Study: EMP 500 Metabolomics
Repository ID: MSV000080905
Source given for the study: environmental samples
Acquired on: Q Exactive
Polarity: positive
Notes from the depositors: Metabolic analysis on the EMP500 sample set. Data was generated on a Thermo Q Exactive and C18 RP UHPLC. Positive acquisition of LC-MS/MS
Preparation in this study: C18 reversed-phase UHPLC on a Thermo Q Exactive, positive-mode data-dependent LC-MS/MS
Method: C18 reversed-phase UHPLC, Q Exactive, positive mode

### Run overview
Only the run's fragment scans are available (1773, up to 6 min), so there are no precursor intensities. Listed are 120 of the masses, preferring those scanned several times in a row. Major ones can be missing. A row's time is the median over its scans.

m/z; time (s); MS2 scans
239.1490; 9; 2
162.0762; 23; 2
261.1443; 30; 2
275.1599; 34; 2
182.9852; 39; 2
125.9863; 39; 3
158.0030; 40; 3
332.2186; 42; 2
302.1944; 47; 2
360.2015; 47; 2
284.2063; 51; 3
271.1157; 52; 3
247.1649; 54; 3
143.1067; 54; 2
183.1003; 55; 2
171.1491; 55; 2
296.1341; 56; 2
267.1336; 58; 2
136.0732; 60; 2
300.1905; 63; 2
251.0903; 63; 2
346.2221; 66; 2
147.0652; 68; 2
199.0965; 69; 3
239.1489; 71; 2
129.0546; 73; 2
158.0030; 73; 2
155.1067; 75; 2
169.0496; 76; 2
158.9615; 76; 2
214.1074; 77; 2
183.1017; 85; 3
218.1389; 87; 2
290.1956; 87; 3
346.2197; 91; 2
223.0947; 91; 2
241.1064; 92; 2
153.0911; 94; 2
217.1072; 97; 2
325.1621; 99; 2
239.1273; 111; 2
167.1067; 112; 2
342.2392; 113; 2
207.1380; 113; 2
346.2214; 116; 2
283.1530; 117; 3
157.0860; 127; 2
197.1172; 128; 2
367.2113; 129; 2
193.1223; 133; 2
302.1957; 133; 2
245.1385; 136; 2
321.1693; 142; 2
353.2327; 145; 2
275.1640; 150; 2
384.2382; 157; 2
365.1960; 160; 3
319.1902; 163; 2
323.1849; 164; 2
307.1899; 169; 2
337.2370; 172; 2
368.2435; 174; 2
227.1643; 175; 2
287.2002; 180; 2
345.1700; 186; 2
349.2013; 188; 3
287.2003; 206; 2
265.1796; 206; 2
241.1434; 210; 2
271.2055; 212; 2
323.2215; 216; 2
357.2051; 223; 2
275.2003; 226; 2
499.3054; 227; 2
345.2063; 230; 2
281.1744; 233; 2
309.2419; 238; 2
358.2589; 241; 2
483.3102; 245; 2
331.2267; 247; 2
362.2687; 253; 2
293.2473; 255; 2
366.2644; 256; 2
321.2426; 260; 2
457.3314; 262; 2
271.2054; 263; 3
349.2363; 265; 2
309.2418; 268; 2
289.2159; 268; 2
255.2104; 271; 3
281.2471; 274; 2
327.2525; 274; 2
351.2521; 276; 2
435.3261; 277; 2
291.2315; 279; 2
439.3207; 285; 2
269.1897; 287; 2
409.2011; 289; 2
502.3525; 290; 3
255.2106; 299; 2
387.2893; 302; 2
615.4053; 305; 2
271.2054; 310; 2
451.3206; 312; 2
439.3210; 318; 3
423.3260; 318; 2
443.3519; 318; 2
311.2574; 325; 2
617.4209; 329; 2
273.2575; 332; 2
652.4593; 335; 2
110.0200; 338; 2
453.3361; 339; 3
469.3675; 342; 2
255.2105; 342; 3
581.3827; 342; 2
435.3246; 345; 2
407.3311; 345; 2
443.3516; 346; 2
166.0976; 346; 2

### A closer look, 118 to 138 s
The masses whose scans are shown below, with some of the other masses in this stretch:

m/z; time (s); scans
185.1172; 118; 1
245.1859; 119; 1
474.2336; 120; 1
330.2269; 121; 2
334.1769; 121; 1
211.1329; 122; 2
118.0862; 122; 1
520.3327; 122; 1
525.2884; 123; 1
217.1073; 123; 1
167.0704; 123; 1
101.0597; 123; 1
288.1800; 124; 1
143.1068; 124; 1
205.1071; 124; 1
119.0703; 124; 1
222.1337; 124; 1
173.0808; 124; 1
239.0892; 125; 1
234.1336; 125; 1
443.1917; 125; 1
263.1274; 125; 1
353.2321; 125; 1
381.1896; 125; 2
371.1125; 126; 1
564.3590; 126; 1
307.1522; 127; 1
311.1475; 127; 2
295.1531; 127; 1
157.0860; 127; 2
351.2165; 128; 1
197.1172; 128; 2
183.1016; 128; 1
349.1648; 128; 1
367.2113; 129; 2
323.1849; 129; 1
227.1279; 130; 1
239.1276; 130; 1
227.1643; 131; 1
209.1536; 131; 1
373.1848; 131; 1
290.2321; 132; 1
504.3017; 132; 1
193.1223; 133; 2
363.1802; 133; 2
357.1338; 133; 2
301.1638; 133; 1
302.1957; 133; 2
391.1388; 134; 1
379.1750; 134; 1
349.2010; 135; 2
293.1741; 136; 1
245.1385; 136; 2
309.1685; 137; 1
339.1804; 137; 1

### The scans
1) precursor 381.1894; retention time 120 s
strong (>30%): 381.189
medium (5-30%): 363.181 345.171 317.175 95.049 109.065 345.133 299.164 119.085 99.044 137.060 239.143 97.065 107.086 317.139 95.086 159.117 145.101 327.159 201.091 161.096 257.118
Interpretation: Tentative composition C20H29O7+. A better scan would help confirm this. Estimated probability 0.61.
Peak assignments: 95.049 C6H7O+; 95.086 C7H11+; 97.065 C6H9O+; 99.044 C5H7O2+; 107.086 C8H11+; 109.065 C7H9O+; 119.085 C9H11+; 137.060 C8H9O2+; 161.096 C11H13O+; 201.091 C13H13O2+; 239.143 C17H19O+; 299.164 C19H23O3+; 317.139 C18H21O5+; 317.175 C19H25O4+ (CH2O2 + H2O lost); 327.159 C20H23O4+ (3 H2O lost); 345.171 C20H25O5+ (2 H2O lost); 363.181 C20H27O6+ (H2O lost); 381.189 precursor

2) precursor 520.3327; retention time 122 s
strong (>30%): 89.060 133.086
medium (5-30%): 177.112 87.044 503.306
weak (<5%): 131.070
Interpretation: C22H46O12, seen as [M+NH4]+. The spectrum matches undecaethylene glycol, O(CCOCCOCCOCCOCCO)CCOCCOCCOCCOCCOCCO (MSI level 2). Class: Organic oxygen compounds / Organooxygen compounds.
Peak assignments: 87.044 C4H7O2+; 89.060 C4H9O2+; 131.070 C6H11O3+; 177.112 C8H17O4+; 503.306 C22H47O12+ (NH3 lost)

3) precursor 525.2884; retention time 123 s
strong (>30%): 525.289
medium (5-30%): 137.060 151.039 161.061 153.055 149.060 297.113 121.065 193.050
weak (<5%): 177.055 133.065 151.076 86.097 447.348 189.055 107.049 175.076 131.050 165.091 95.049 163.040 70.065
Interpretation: Comes out with scan 2, and the two masses fit one molecule, C22H46O12, as [M+NH4]+ there and [M+Na]+ here. Without that clue: By mass alone: 153.055 C8H9O3+, 121.065 C8H9O+, 95.049 C6H7O+, 86.097 C5H12N+, 70.065 C4H8N+.

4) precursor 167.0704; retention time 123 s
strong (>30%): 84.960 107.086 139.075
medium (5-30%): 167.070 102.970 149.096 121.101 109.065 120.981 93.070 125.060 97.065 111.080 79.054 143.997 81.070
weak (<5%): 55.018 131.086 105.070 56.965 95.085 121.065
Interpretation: Ion formula C9H11O3+; adduct and structure open. Much of the strong signal is not assigned to this ion.

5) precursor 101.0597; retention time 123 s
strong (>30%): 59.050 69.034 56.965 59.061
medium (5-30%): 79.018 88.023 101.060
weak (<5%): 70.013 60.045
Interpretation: Ion formula C5H9O2+; adduct and structure open. A better scan would help confirm this. Estimated probability 0.97.
Peak assignments: 59.050 C3H7O+ (C2H2O lost); 69.034 C4H5O+ (CH4O lost); 101.060 precursor

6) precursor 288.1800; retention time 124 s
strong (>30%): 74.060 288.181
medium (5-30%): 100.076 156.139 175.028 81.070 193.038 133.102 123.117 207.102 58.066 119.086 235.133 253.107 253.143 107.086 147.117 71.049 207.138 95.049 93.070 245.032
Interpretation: Tentative composition C14H26NO5+. Estimated probability 0.76.
Peak assignments: 58.066 C3H8N+; 71.049 C4H7O+; 74.060 C3H8NO+; 81.070 C6H9+; 93.070 C7H9+; 95.049 C6H7O+; 100.076 C5H10NO+; 107.086 C8H11+; 119.086 C9H11+; 156.139 C9H18NO+; 207.102 C12H15O3+; 207.138 C13H19O2+; 235.133 C14H19O3+ (2 H2O + NH3 lost); 253.143 C14H21O4+ (H2O + NH3 lost); 288.181 precursor

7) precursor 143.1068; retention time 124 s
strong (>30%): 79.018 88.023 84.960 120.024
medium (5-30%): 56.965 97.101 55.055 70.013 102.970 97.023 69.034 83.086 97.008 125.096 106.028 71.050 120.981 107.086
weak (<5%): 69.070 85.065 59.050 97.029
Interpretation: Ion C8H15O2+, likely [M+H]+ of C8H14O2; structure open. Much of the strong signal is not assigned to this ion.

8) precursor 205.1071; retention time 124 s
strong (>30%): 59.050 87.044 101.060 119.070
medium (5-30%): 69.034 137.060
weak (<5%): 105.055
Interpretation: Ion C9H17O5+, likely [M+H]+ of C9H16O5; structure open. Estimated probability 0.98.
Peak assignments: 59.050 C3H7O+; 69.034 C4H5O+; 87.044 C4H7O2+; 101.060 C5H9O2+; 105.055 C4H9O3+; 119.070 C5H11O3+ (C4H6O2 lost); 137.060 C8H9O2+
Candidates for C9H16O5 [M+H]+, with the chance of each: 0.11 [(2R)-4-methoxy-4-oxobutan-2-yl] (3R)-3-hydroxybutanoate, COC(=O)CC(C)OC(=O)CC(C)O (in silico); 0.89 something else

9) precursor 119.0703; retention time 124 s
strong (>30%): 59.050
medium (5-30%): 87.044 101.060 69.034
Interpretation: Ion formula C5H11O3+; adduct and structure open. Estimated probability 1.00.
Peak assignments: 59.050 C3H7O+ (C2H4O2 lost); 69.034 C4H5O+; 87.044 C4H7O2+ (CH4O lost); 101.060 C5H9O2+ (H2O lost)

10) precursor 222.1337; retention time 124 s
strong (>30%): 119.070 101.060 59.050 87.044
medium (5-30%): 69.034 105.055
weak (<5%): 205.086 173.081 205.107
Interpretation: Elutes with scan 8, and together they fit one molecule, C9H16O5, as [M+H]+ there and [M+NH4]+ here. The ion is then C9H20NO5+.
Peak assignments: 59.050 C3H7O+; 69.034 C4H5O+; 87.044 C4H7O2+; 101.060 C5H9O2+; 105.055 C4H9O3+; 119.070 C5H11O3+
Candidates for C9H16O5 [M+NH4]+, with the chance of each: 0.15 [(2R)-4-methoxy-4-oxobutan-2-yl] (3R)-3-hydroxybutanoate, COC(=O)CC(C)OC(=O)CC(C)O (in silico); 0.85 something else

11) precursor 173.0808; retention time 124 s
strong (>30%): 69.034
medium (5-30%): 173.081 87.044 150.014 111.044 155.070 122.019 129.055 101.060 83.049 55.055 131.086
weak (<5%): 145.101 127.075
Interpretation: Ion formula C8H13O4+; adduct and structure open. Possibly formed in the source. Estimated probability 0.98.
Peak assignments: 55.055 C4H7+; 69.034 C4H5O+; 83.049 C5H7O+ (C3H6O3 lost); 87.044 C4H7O2+ (C4H6O2 lost); 101.060 C5H9O2+ (C3H4O2 lost); 111.044 C6H7O2+ (C2H6O2 lost); 127.075 C7H11O2+ (CH2O2 lost); 129.055 C6H9O3+ (C2H4O lost); 155.070 C8H11O3+ (H2O lost); 173.081 precursor

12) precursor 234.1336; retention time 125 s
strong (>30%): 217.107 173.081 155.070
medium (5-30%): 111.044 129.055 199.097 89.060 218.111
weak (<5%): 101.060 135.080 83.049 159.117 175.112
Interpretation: Ion formula C10H20NO5+; adduct and structure open. Estimated probability 1.00.
Peak assignments: 89.060 C4H9O2+; 101.060 C5H9O2+; 111.044 C6H7O2+; 129.055 C6H9O3+; 155.070 C8H11O3+; 173.081 C8H13O4+ (C2H7NO lost); 199.097 C10H15O4+ (H2O + NH3 lost); 217.107 C10H17O5+ (NH3 lost)

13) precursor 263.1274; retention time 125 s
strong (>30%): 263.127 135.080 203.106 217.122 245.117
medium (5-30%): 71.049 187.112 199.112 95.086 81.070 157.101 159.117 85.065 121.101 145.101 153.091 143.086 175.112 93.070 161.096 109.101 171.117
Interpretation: Ion formula C15H19O4+; adduct and structure open. Estimated probability 1.00.
Peak assignments: 71.049 C4H7O+; 81.070 C6H9+; 85.065 C5H9O+; 93.070 C7H9+; 95.086 C7H11+; 109.101 C8H13+; 135.080 C9H11O+; 143.086 C11H11+; 153.091 C9H13O2+; 157.101 C12H13+; 161.096 C11H13O+; 171.117 C13H15+ (C2H4O4 lost); 175.112 C12H15O+ (C3H4O3 lost); 187.112 C13H15O+ (C2H4O3 lost); 199.112 C14H15O+ (CH2O2 + H2O lost); 203.106 C13H15O2+ (C2H4O2 lost); 217.122 C14H17O2+ (CH2O2 lost); 245.117 C15H17O3+ (H2O lost); 263.127 precursor

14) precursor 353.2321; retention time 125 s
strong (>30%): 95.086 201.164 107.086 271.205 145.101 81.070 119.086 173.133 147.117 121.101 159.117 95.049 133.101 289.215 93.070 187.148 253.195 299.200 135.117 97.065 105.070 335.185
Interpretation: Ion C20H33O5+, likely [M+H]+ of C20H32O5; structure open. Estimated probability 0.91.
Peak assignments: 81.070 C6H9+; 93.070 C7H9+; 95.049 C6H7O+; 95.086 C7H11+; 97.065 C6H9O+; 105.070 C8H9+; 107.086 C8H11+; 119.086 C9H11+; 187.148 C14H19+; 201.164 C15H21+; 253.195 C19H25+; 271.205 C19H27O+; 299.200 C20H27O2+ (3 H2O lost)

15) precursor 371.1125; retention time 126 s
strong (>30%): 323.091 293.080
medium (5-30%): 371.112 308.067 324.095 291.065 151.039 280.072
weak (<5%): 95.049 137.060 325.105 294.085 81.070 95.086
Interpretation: Ion formula C20H19O7+; adduct and structure open. Estimated probability 0.97.
Peak assignments: 95.049 C6H7O+; 137.060 C8H9O2+; 151.039 C8H7O3+; 291.065 C18H11O4+; 293.080 C18H13O4+ (C2H6O3 lost); 308.067 C18H12O5+•; 323.091 C19H15O5+ (CH4O2 lost); 371.112 precursor

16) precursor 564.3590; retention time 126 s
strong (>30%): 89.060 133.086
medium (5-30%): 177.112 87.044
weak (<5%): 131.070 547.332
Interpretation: dodecaethylene glycol, C24H50O13, [M+NH4]+, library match (level 2). SMILES OCCOCCOCCOCCOCCOCCOCCOCCOCCOCCOCCOCCO. Class: Organooxygen compounds.
Peak assignments: 87.044 C4H7O2+; 89.060 C4H9O2+; 131.070 C6H11O3+; 177.112 C8H17O4+; 547.332 C24H51O13+ (NH3 lost)

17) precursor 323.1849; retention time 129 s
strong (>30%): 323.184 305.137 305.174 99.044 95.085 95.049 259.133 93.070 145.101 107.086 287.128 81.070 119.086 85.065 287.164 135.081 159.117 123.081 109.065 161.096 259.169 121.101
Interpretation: Tentative composition C18H27O5+. Estimated probability 0.86.
Peak assignments: 81.070 C6H9+; 85.065 C5H9O+; 93.070 C7H9+; 95.049 C6H7O+; 95.085 C7H11+; 99.044 C5H7O2+; 107.086 C8H11+; 109.065 C7H9O+; 119.086 C9H11+; 123.081 C8H11O+; 135.081 C9H11O+; 161.096 C11H13O+; 259.133 C16H19O3+; 259.169 C17H23O2+ (CH2O2 + H2O lost); 287.164 C18H23O3+ (2 H2O lost); 305.174 C18H25O4+ (H2O lost); 323.184 precursor

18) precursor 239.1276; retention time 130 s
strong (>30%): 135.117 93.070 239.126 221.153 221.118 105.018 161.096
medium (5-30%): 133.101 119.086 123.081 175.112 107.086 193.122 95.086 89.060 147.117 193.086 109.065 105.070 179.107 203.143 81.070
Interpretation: Ion C13H19O4+, likely [M+H]+ of C13H18O4; structure open. Estimated probability 0.92.
Peak assignments: 81.070 C6H9+; 89.060 C4H9O2+; 93.070 C7H9+; 95.086 C7H11+; 105.018 C3H5O4+; 105.070 C8H9+; 107.086 C8H11+; 109.065 C7H9O+; 119.086 C9H11+; 123.081 C8H11O+; 161.096 C11H13O+ (C2H6O3 lost); 175.112 C12H15O+ (CH2O2 + H2O lost); 179.107 C11H15O2+ (C2H4O2 lost); 193.086 C11H13O3+ (C2H6O lost); 193.122 C12H17O2+ (CH2O2 lost); 221.118 C13H17O3+ (H2O lost); 239.126 precursor

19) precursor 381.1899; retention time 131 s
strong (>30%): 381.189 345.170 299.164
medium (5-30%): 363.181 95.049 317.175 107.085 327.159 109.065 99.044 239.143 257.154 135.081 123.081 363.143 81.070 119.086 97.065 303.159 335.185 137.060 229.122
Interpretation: Best formula C20H28O7 as [M+H]+; not identified further.
Peak assignments: 81.070 C6H9+; 95.049 C6H7O+; 97.065 C6H9O+; 99.044 C5H7O2+; 107.085 C8H11+; 109.065 C7H9O+; 119.086 C9H11+; 123.081 C8H11O+; 135.081 C9H11O+; 137.060 C8H9O2+; 229.122 C15H17O2+; 239.143 C17H19O+; 257.154 C17H21O2+; 299.164 C19H23O3+; 303.159 C18H23O4+ (C2H6O3 lost); 317.175 C19H25O4+ (CH2O2 + H2O lost); 327.159 C20H23O4+ (3 H2O lost); 335.185 C19H27O5+ (CH2O2 lost); 345.170 C20H25O5+ (2 H2O lost); 363.181 C20H27O6+ (H2O lost); 381.189 precursor

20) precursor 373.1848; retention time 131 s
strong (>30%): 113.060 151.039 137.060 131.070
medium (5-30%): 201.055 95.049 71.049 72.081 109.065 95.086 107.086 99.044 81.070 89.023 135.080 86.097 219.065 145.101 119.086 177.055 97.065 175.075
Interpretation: By mass alone: 131.070 C6H11O3+, 119.086 C9H11+, 113.060 C6H9O2+, 109.065 C7H9O+, 107.086 C8H11+, 99.044 C5H7O2+, 97.065 C6H9O+, 95.086 C7H11+, 95.049 C6H7O+, 89.023 C3H5O3+, 86.097 C5H12N+, 81.070 C6H9+, 72.081 C4H10N+, 71.049 C4H7O+.

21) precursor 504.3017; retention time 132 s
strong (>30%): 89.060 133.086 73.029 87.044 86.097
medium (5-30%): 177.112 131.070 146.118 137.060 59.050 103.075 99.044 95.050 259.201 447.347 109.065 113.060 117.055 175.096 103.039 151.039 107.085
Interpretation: Ion formula C21H46NO12+; adduct and structure open. Estimated probability 0.99. Class: Carboxylic acids and derivatives.
Peak assignments: 59.050 C3H7O+; 73.029 C3H5O2+; 87.044 C4H7O2+; 89.060 C4H9O2+; 95.050 C6H7O+; 99.044 C5H7O2+; 103.039 C4H7O3+; 103.075 C5H11O2+; 107.085 C8H11+; 109.065 C7H9O+; 113.060 C6H9O2+; 117.055 C5H9O3+; 131.070 C6H11O3+; 137.060 C8H9O2+; 151.039 C8H7O3+; 175.096 C8H15O4+; 177.112 C8H17O4+

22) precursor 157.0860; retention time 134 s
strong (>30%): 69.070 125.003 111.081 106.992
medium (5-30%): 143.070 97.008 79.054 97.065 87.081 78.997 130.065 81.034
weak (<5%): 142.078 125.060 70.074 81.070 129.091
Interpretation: Ion formula C8H13O3+; adduct and structure open. Estimated probability 1.00.
Peak assignments: 69.070 C5H9+ (C3H4O3 lost); 79.054 C6H7+ (C2H6O3 lost); 81.034 C5H5O+ (C3H8O2 lost); 87.081 C5H11O+ (C3H2O2 lost); 97.065 C6H9O+ (C2H4O2 lost); 111.081 C7H11O+ (CH2O2 lost); 143.070 C7H11O3+ (CH2 lost)

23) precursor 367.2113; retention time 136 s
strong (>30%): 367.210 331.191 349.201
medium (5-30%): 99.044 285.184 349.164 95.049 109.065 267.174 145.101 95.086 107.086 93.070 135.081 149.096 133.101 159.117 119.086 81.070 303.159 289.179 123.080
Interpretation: Ion formula C20H31O6+; adduct and structure open. Estimated probability 0.97.
Peak assignments: 81.070 C6H9+; 93.070 C7H9+; 95.049 C6H7O+; 95.086 C7H11+; 99.044 C5H7O2+; 107.086 C8H11+; 109.065 C7H9O+; 119.086 C9H11+; 123.080 C8H11O+; 135.081 C9H11O+; 267.174 C19H23O+; 285.184 C19H25O2+; 289.179 C18H25O3+ (C2H6O3 lost); 303.159 C18H23O4+; 331.191 C20H27O4+ (2 H2O lost); 349.201 C20H29O5+ (H2O lost); 367.210 precursor

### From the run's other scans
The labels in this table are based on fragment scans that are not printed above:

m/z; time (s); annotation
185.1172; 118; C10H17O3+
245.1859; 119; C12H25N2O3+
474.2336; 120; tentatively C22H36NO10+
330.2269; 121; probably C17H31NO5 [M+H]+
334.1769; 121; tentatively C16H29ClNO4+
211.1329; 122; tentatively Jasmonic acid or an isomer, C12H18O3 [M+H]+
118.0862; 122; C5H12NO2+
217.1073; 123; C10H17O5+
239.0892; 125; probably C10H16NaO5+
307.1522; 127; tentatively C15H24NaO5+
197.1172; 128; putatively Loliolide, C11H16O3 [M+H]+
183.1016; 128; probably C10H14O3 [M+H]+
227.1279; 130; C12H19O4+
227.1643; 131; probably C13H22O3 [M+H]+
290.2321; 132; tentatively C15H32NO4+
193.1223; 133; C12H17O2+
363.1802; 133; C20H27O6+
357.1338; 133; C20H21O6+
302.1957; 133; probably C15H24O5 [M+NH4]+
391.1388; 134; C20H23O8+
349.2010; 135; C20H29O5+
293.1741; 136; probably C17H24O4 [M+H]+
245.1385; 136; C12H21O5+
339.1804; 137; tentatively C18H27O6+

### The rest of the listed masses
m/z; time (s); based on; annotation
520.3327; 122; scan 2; putatively undecaethylene glycol, C22H46O12 [M+NH4]+, usually a lab contaminant
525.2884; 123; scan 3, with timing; probably [M+Na]+ of the molecule that gives 520.3327 (putatively undecaethylene glycol), usually a lab contaminant
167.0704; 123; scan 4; probably C9H11O3+ (the spectrum may be mixed)
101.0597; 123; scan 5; probably C5H9O2+
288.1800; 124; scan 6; tentatively C14H26NO5+
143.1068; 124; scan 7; probably C8H14O2 [M+H]+ (the spectrum may be mixed)
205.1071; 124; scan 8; probably C9H16O5 [M+H]+
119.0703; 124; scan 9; C5H11O3+
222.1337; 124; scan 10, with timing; probably [M+NH4]+ of the molecule that gives 205.1071 (C9H16O5)
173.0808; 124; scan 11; C8H13O4+
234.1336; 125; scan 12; C10H20NO5+
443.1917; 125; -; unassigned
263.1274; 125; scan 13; C15H19O4+
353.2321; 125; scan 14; probably C20H32O5 [M+H]+
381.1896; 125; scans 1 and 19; probably C20H28O7 [M+H]+
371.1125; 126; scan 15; C20H19O7+
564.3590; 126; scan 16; putatively dodecaethylene glycol, C24H50O13 [M+NH4]+, usually a lab contaminant
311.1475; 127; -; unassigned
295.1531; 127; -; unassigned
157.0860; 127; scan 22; C8H13O3+
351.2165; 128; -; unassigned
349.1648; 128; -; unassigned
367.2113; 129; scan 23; C20H31O6+
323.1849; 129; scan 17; tentatively C18H27O5+
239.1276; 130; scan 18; probably C13H18O4 [M+H]+
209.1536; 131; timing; probably [M+H-H2O]+ of the molecule that gives 227.1643 (C13H22O3)
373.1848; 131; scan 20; unassigned
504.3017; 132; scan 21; C21H46NO12+
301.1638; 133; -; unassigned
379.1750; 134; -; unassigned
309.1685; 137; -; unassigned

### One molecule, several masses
- At 122 s, 2 masses probably come from one molecule, putatively undecaethylene glycol (C22H46O12), usually a lab contaminant: 520.3327 [M+NH4]+ and 525.2884 [M+Na]+.
- At 124 s, 2 masses probably come from one molecule, C9H16O5: 205.1071 [M+H]+ and 222.1337 [M+NH4]+.
- At 131 s, 2 masses probably come from one molecule, C13H22O3: 227.1643 [M+H]+ and 209.1536 [M+H-H2O]+.